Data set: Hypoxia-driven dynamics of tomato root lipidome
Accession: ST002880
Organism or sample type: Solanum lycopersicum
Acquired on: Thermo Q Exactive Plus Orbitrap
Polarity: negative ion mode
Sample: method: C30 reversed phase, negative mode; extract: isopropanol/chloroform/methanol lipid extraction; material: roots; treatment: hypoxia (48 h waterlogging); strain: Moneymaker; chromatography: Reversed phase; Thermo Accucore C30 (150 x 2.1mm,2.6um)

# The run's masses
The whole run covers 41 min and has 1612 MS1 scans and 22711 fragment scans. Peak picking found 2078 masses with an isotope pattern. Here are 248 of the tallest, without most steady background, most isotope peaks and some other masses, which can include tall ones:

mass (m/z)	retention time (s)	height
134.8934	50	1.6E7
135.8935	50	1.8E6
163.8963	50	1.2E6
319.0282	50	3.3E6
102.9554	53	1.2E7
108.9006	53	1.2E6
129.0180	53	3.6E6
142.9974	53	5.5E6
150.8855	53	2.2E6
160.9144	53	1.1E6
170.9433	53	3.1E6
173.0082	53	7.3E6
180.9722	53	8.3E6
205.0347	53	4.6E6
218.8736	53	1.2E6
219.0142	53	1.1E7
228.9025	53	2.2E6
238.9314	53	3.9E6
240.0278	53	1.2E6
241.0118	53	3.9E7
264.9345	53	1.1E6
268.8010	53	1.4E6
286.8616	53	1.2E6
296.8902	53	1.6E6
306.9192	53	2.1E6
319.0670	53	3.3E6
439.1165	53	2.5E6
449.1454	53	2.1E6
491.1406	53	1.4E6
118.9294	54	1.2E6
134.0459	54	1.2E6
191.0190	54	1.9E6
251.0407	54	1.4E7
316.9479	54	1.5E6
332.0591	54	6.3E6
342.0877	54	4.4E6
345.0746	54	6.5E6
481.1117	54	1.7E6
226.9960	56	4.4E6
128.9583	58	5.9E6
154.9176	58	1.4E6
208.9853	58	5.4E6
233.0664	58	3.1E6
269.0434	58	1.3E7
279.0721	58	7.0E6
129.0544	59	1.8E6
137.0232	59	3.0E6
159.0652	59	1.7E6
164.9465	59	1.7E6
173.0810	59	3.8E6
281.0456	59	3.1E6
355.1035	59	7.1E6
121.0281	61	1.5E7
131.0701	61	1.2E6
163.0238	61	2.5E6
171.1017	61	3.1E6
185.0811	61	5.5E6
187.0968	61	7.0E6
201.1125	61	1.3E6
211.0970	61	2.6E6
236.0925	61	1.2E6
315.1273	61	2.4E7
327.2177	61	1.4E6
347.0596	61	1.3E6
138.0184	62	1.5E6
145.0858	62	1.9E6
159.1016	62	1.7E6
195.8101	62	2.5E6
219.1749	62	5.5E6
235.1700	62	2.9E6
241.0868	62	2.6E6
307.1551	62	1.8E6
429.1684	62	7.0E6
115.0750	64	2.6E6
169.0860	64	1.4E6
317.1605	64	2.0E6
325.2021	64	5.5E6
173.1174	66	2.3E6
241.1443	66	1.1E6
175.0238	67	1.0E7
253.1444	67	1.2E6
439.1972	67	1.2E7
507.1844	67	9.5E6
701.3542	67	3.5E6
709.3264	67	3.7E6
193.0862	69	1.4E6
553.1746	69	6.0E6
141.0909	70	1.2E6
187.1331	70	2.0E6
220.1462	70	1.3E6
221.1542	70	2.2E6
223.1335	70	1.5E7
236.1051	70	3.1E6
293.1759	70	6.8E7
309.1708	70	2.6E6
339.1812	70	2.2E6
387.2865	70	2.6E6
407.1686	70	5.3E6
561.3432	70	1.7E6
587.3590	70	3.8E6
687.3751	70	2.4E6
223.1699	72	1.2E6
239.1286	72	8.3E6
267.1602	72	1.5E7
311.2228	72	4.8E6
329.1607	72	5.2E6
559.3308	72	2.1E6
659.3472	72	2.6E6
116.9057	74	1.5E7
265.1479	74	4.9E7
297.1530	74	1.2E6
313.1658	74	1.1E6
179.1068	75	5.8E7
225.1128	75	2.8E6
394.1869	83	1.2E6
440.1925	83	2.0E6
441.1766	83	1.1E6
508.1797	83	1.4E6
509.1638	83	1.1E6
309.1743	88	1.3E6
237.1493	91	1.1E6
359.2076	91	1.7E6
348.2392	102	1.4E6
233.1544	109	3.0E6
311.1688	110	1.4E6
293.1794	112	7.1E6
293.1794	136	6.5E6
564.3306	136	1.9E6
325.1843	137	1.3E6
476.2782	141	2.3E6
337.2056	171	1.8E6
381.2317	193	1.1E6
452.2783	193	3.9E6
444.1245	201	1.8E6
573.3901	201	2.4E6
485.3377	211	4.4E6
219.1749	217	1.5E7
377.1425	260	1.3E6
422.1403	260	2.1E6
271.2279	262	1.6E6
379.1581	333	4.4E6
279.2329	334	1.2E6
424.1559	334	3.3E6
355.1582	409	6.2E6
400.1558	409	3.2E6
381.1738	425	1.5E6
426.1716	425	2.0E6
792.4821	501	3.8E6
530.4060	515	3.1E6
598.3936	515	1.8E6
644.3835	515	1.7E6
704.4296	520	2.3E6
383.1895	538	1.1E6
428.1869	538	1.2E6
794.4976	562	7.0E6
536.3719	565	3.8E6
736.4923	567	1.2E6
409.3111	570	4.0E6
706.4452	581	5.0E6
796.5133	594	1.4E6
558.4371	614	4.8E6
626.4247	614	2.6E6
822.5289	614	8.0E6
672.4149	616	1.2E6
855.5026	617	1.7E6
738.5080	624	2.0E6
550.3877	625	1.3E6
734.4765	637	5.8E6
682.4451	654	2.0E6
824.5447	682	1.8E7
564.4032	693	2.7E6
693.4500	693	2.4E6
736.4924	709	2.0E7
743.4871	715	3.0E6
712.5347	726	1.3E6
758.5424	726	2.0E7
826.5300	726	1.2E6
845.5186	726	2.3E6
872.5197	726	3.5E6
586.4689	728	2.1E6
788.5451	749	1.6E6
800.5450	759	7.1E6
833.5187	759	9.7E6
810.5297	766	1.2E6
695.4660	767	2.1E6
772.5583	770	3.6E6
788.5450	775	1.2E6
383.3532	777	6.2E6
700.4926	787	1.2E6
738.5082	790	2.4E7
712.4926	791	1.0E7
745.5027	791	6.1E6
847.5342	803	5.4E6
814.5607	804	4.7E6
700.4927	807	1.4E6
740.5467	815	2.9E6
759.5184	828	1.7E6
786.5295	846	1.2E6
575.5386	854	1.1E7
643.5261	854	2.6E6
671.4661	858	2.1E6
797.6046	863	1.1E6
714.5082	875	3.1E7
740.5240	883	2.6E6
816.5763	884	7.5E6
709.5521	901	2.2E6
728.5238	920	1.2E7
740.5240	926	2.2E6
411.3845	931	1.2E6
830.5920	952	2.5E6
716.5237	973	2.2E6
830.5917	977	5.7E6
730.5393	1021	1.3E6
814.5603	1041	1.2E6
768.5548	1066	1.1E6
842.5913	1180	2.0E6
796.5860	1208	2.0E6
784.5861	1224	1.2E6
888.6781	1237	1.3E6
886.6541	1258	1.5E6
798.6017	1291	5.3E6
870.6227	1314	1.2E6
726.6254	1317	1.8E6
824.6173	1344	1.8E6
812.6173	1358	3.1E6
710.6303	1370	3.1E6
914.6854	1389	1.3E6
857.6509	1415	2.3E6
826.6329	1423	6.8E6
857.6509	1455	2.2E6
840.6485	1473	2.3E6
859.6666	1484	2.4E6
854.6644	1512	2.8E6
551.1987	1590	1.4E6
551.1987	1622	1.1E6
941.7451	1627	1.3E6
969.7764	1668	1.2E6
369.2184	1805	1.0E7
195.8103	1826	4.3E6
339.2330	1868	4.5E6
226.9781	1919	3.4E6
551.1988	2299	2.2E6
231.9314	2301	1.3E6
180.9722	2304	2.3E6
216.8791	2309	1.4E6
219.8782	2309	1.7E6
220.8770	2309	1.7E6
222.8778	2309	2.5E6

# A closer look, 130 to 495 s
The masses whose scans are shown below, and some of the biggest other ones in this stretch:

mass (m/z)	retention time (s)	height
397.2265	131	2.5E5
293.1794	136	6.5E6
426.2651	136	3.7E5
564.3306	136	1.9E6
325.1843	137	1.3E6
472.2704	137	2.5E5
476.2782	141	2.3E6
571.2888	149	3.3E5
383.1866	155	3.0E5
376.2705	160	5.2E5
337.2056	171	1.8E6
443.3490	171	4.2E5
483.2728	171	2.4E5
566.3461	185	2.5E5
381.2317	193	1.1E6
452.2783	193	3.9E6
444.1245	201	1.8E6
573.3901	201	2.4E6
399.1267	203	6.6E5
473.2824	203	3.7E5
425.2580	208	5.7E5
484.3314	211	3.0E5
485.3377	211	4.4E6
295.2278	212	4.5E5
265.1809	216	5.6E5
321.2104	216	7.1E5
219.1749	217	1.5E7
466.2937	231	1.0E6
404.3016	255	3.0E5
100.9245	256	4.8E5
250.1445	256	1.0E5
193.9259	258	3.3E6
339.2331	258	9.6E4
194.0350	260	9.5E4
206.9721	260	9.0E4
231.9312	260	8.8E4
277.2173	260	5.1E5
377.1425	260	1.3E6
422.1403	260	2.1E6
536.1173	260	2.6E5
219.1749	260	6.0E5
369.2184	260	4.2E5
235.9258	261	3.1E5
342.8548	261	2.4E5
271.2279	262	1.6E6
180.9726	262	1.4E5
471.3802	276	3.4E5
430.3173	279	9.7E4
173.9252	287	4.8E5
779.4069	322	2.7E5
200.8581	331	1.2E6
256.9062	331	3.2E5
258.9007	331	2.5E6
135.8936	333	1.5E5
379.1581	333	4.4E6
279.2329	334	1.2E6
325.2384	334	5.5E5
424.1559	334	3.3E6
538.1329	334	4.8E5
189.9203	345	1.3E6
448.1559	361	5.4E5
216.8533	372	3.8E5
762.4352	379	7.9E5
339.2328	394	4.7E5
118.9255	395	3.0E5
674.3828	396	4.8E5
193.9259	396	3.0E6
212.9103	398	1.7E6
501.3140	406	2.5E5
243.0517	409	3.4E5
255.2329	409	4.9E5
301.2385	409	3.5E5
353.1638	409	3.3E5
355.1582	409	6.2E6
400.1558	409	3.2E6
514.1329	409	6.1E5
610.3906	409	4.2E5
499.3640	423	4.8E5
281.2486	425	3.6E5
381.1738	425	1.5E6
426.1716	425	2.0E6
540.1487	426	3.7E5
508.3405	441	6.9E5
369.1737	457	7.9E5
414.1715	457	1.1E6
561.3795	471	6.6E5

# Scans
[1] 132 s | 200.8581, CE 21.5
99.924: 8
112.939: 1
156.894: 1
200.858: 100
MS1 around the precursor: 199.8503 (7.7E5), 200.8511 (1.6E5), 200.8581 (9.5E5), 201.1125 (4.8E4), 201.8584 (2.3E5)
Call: Likely inorganic or metal-containing ion. A better scan would help confirm this.

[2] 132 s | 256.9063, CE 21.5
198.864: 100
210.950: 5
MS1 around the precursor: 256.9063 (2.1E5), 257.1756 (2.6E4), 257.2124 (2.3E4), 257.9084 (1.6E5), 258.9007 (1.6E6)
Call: Likely inorganic or metal-containing ion. A better scan would help confirm this.

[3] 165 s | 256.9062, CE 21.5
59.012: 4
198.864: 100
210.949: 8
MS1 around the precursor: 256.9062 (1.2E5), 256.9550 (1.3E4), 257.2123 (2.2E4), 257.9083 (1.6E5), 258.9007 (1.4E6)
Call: Likely inorganic or metal-containing ion. A better scan would help confirm this.

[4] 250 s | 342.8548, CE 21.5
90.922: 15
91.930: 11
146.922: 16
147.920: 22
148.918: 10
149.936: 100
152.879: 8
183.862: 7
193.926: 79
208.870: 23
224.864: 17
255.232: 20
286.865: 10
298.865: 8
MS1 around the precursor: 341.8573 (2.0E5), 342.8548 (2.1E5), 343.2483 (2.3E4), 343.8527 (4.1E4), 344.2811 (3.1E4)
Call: Likely inorganic or metal-containing ion.

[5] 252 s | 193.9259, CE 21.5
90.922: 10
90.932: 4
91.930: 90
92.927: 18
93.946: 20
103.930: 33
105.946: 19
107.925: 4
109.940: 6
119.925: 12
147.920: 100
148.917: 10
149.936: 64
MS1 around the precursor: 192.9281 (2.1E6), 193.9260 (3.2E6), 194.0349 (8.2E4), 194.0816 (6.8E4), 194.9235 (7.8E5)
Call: Likely inorganic or metal-containing ion.

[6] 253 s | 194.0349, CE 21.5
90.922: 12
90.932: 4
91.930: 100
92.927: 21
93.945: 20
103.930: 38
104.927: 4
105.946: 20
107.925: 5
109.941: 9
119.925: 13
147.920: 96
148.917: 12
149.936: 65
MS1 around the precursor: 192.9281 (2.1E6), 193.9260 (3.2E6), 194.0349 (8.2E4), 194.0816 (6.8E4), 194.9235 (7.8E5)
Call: Likely inorganic or metal-containing ion. The spectrum may be mixed.

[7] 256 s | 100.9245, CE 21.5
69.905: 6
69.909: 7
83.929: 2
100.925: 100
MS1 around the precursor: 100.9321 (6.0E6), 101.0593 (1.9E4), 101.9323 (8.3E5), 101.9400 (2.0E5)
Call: Likely inorganic or metal-containing ion. The spectrum may be mixed.

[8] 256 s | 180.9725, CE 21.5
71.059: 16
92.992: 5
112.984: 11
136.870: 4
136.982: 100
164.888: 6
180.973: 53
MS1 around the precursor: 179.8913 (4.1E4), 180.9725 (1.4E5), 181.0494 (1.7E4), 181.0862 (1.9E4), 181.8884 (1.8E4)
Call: Likely inorganic or metal-containing ion.

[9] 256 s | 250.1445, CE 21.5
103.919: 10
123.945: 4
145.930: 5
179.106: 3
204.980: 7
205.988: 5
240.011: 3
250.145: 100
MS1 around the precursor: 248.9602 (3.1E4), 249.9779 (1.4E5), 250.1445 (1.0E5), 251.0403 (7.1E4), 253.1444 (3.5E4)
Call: Likely inorganic or metal-containing ion. The spectrum may be mixed.

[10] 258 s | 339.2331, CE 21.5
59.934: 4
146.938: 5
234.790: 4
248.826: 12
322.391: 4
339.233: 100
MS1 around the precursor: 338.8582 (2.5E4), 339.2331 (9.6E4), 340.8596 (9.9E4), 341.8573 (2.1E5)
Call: Ion formula C23H31O2-; adduct and structure open. A better scan would help confirm this.

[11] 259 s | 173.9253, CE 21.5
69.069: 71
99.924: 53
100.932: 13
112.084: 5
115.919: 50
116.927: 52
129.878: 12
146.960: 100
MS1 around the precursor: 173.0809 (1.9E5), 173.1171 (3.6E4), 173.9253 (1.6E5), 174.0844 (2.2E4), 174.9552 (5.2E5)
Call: Likely inorganic or metal-containing ion.

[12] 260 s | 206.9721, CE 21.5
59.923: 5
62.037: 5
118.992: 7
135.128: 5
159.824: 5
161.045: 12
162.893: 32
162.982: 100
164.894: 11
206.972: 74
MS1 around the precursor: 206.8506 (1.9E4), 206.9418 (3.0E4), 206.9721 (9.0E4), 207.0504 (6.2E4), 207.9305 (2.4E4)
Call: Likely inorganic or metal-containing ion. The spectrum may be mixed.

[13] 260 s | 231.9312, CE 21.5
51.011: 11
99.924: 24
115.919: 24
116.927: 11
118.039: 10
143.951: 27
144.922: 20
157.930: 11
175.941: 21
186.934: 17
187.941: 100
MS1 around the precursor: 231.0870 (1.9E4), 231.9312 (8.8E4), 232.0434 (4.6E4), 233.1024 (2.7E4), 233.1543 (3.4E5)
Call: Likely inorganic or metal-containing ion.

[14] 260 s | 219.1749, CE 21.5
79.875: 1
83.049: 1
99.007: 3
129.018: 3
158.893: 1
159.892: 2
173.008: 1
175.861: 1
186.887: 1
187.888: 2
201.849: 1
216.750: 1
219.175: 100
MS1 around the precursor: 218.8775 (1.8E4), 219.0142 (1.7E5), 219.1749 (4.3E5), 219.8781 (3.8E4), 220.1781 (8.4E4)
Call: Ion formula probably C15H23O-. A better scan would help confirm this.

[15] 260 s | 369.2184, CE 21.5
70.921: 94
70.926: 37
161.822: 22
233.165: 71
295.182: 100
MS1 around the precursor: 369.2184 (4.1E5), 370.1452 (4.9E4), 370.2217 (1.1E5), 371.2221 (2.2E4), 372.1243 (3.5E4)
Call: Ion formula probably C22H29N2O3-. A better scan would help confirm this.
Annotated peaks:
  295.182 C19H23N2O- (C3H6O2 lost)
  233.165 C14H21N2O-

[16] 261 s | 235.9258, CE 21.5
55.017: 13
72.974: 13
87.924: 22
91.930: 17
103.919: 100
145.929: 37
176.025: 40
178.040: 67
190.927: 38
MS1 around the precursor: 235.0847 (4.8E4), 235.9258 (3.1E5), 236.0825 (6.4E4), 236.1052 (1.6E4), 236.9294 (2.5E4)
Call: Likely inorganic or metal-containing ion.

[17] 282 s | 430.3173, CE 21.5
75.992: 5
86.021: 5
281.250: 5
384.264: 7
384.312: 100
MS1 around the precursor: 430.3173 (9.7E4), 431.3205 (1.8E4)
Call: Ion formula C23H44NO6-; adduct and structure open.
Annotated peaks:
  384.312 C22H42NO4- (CH2O2 lost)

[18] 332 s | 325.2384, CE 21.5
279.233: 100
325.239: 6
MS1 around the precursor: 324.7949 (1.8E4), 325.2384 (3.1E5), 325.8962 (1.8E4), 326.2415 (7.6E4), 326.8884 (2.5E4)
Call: Ion formula C19H33O4-; adduct and structure open.
Annotated peaks:
  325.239 C19H33O4- (precursor)
  279.233 C18H31O2- (CH2O2 lost)

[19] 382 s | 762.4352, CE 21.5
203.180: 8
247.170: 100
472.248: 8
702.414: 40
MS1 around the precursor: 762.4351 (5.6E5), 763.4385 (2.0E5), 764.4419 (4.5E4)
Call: Level 3: PC 16:4_16:4 | C40H64NO8P | [M+HCOO]-. Double-bond positions are not determined.
Annotated peaks:
  702.414 C39H61NO8P- (C2H4O2 lost)
  472.248 C23H39NO7P-
  247.170 C16H23O2-
  203.180 C15H23-

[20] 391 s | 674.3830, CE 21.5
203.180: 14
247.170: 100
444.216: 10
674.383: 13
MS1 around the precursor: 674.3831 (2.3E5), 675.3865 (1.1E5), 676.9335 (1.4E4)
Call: Lipid: PE 16:4_16:4 (C37H58NO8P, [M-H]-).
Annotated peaks:
  674.383 C37H57NO8P- (precursor)
  444.216 C21H35NO7P-
  247.170 C16H23O2-
  203.180 C15H23-

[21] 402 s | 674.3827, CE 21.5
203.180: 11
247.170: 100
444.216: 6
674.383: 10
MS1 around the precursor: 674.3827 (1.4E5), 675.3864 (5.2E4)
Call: Likely the lipid PE 32:8 (C37H58NO8P, [M-H]-).
Annotated peaks:
  674.383 C37H57NO8P- (precursor)
  444.216 C21H35NO7P-
  247.170 C16H23O2-
  203.180 C15H23-

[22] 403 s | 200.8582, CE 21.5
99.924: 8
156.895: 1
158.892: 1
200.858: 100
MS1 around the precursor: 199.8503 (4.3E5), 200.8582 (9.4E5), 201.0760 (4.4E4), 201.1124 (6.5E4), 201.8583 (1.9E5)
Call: Likely inorganic or metal-containing ion.

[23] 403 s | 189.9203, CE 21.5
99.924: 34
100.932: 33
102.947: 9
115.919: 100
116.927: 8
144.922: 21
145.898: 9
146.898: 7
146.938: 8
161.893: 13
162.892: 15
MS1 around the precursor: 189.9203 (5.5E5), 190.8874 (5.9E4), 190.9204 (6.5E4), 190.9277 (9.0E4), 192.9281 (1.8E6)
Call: Likely inorganic or metal-containing ion.

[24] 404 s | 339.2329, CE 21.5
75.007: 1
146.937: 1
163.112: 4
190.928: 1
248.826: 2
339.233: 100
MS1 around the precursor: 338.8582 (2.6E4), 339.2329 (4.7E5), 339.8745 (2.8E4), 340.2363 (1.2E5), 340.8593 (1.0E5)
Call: Ion formula probably C23H31O2-.

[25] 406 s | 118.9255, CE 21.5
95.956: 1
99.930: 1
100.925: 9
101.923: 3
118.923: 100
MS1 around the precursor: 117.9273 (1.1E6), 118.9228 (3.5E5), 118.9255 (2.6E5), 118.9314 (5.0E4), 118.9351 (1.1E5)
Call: Likely inorganic or metal-containing ion. The spectrum may be mixed.

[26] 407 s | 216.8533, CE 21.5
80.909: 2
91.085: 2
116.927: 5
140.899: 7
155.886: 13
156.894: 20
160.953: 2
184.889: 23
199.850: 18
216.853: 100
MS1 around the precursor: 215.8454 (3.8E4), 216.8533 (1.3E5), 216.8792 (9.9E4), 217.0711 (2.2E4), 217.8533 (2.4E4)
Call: Likely inorganic or metal-containing ion.

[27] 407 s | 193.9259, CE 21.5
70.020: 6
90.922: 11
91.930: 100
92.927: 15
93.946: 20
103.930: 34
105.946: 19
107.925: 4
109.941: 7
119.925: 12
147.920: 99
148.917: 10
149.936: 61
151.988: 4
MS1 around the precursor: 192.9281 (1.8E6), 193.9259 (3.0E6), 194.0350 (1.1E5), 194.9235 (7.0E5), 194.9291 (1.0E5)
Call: Likely inorganic or metal-containing ion.

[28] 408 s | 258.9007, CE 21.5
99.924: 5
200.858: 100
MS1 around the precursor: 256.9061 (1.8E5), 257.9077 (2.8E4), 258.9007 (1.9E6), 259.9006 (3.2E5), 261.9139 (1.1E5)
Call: Likely inorganic or metal-containing ion. A better scan would help confirm this.

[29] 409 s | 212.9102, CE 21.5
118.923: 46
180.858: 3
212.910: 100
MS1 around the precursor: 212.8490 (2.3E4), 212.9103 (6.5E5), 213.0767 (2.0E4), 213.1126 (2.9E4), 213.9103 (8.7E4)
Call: Likely inorganic or metal-containing ion.

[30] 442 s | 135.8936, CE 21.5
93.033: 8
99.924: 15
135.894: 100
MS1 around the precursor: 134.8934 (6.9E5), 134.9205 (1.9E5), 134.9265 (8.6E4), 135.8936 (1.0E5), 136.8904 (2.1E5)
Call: Likely inorganic or metal-containing ion. A better scan would help confirm this.

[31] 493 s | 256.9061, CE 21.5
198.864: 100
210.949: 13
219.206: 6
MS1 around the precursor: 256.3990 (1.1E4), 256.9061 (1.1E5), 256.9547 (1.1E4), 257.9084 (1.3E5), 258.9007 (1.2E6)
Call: Likely inorganic or metal-containing ion.

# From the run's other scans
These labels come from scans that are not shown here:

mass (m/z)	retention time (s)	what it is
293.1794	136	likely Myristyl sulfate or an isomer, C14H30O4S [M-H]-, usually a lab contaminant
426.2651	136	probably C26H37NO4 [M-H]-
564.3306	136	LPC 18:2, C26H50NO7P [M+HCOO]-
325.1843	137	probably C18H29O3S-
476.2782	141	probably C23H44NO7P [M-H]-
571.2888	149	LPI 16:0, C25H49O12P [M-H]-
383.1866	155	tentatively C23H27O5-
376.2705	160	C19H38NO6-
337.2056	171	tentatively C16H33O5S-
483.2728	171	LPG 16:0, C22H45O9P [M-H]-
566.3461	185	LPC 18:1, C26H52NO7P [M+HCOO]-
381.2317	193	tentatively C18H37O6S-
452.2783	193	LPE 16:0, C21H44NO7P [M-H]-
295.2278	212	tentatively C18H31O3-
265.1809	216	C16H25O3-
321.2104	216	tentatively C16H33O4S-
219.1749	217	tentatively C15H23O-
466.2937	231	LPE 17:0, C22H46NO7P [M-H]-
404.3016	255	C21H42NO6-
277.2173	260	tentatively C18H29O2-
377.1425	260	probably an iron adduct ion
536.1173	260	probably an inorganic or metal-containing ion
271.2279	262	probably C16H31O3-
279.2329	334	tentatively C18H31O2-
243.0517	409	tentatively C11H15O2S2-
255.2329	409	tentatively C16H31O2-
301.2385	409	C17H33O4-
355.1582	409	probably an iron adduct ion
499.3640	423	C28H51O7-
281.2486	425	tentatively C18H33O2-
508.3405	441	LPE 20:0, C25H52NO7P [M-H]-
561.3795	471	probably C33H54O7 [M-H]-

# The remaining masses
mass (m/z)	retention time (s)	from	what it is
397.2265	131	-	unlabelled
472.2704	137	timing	probably [M+HCOO]- of the molecule that gives 426.2651 (C26H37NO4)
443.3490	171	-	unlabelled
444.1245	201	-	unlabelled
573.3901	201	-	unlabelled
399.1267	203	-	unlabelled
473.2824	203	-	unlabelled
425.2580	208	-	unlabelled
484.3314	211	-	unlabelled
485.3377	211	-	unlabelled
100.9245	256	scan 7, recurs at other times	probably an inorganic or metal-containing ion (perhaps background, or a peak's tail)
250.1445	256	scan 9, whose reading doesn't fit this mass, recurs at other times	unlabelled (perhaps background, or a peak's tail)
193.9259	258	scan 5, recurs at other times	probably an inorganic or metal-containing ion (perhaps background, or a peak's tail)
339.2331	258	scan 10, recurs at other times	probably C23H31O2- (perhaps background, or a peak's tail)
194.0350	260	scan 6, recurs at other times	probably an inorganic or metal-containing ion (perhaps background, or a peak's tail)
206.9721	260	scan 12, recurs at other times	probably an inorganic or metal-containing ion (perhaps background, or a peak's tail)
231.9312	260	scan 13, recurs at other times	probably an inorganic or metal-containing ion (perhaps background, or a peak's tail)
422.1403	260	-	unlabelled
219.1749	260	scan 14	tentatively C15H23O-
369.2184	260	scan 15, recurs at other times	tentatively C22H29N2O3- (perhaps background, or a peak's tail)
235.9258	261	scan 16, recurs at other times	probably an inorganic or metal-containing ion (perhaps background, or a peak's tail)
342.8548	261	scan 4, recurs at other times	probably an inorganic or metal-containing ion (perhaps background, or a peak's tail)
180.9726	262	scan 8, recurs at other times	probably an inorganic or metal-containing ion (perhaps background, or a peak's tail)
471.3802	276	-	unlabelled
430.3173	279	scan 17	C23H44NO6-
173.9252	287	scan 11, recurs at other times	probably an inorganic or metal-containing ion (perhaps background, or a peak's tail)
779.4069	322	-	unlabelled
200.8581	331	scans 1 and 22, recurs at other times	probably an inorganic or metal-containing ion (perhaps background, or a peak's tail)
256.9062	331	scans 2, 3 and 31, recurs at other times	probably an inorganic or metal-containing ion (perhaps background, or a peak's tail)
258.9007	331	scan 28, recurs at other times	probably an inorganic or metal-containing ion (perhaps background, or a peak's tail)
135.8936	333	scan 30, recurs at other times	probably an inorganic or metal-containing ion (perhaps background, or a peak's tail)
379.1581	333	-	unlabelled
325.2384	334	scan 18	C19H33O4-
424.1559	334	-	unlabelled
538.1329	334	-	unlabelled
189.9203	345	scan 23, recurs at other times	probably an inorganic or metal-containing ion (perhaps background, or a peak's tail)
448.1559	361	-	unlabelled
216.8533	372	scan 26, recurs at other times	probably an inorganic or metal-containing ion (perhaps background, or a peak's tail)
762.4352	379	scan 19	PC 16:4_16:4, C40H64NO8P [M+HCOO]-
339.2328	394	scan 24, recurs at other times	tentatively C23H31O2- (perhaps background, or a peak's tail)
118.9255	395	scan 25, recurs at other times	probably an inorganic or metal-containing ion (perhaps background, or a peak's tail)
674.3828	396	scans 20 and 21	PE 16:4_16:4, C37H58NO8P [M-H]-
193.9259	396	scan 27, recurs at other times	probably an inorganic or metal-containing ion (perhaps background, or a peak's tail)
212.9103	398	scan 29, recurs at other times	probably an inorganic or metal-containing ion (perhaps background, or a peak's tail)
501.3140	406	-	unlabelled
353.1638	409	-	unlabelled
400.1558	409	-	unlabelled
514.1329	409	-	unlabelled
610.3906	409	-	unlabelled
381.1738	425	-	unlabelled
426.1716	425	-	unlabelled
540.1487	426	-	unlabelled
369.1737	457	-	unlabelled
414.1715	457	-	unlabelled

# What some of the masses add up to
- At 136 s, 2 masses probably come from one molecule, C26H37NO4: 426.2651 [M-H]- and 472.2704 [M+HCOO]-.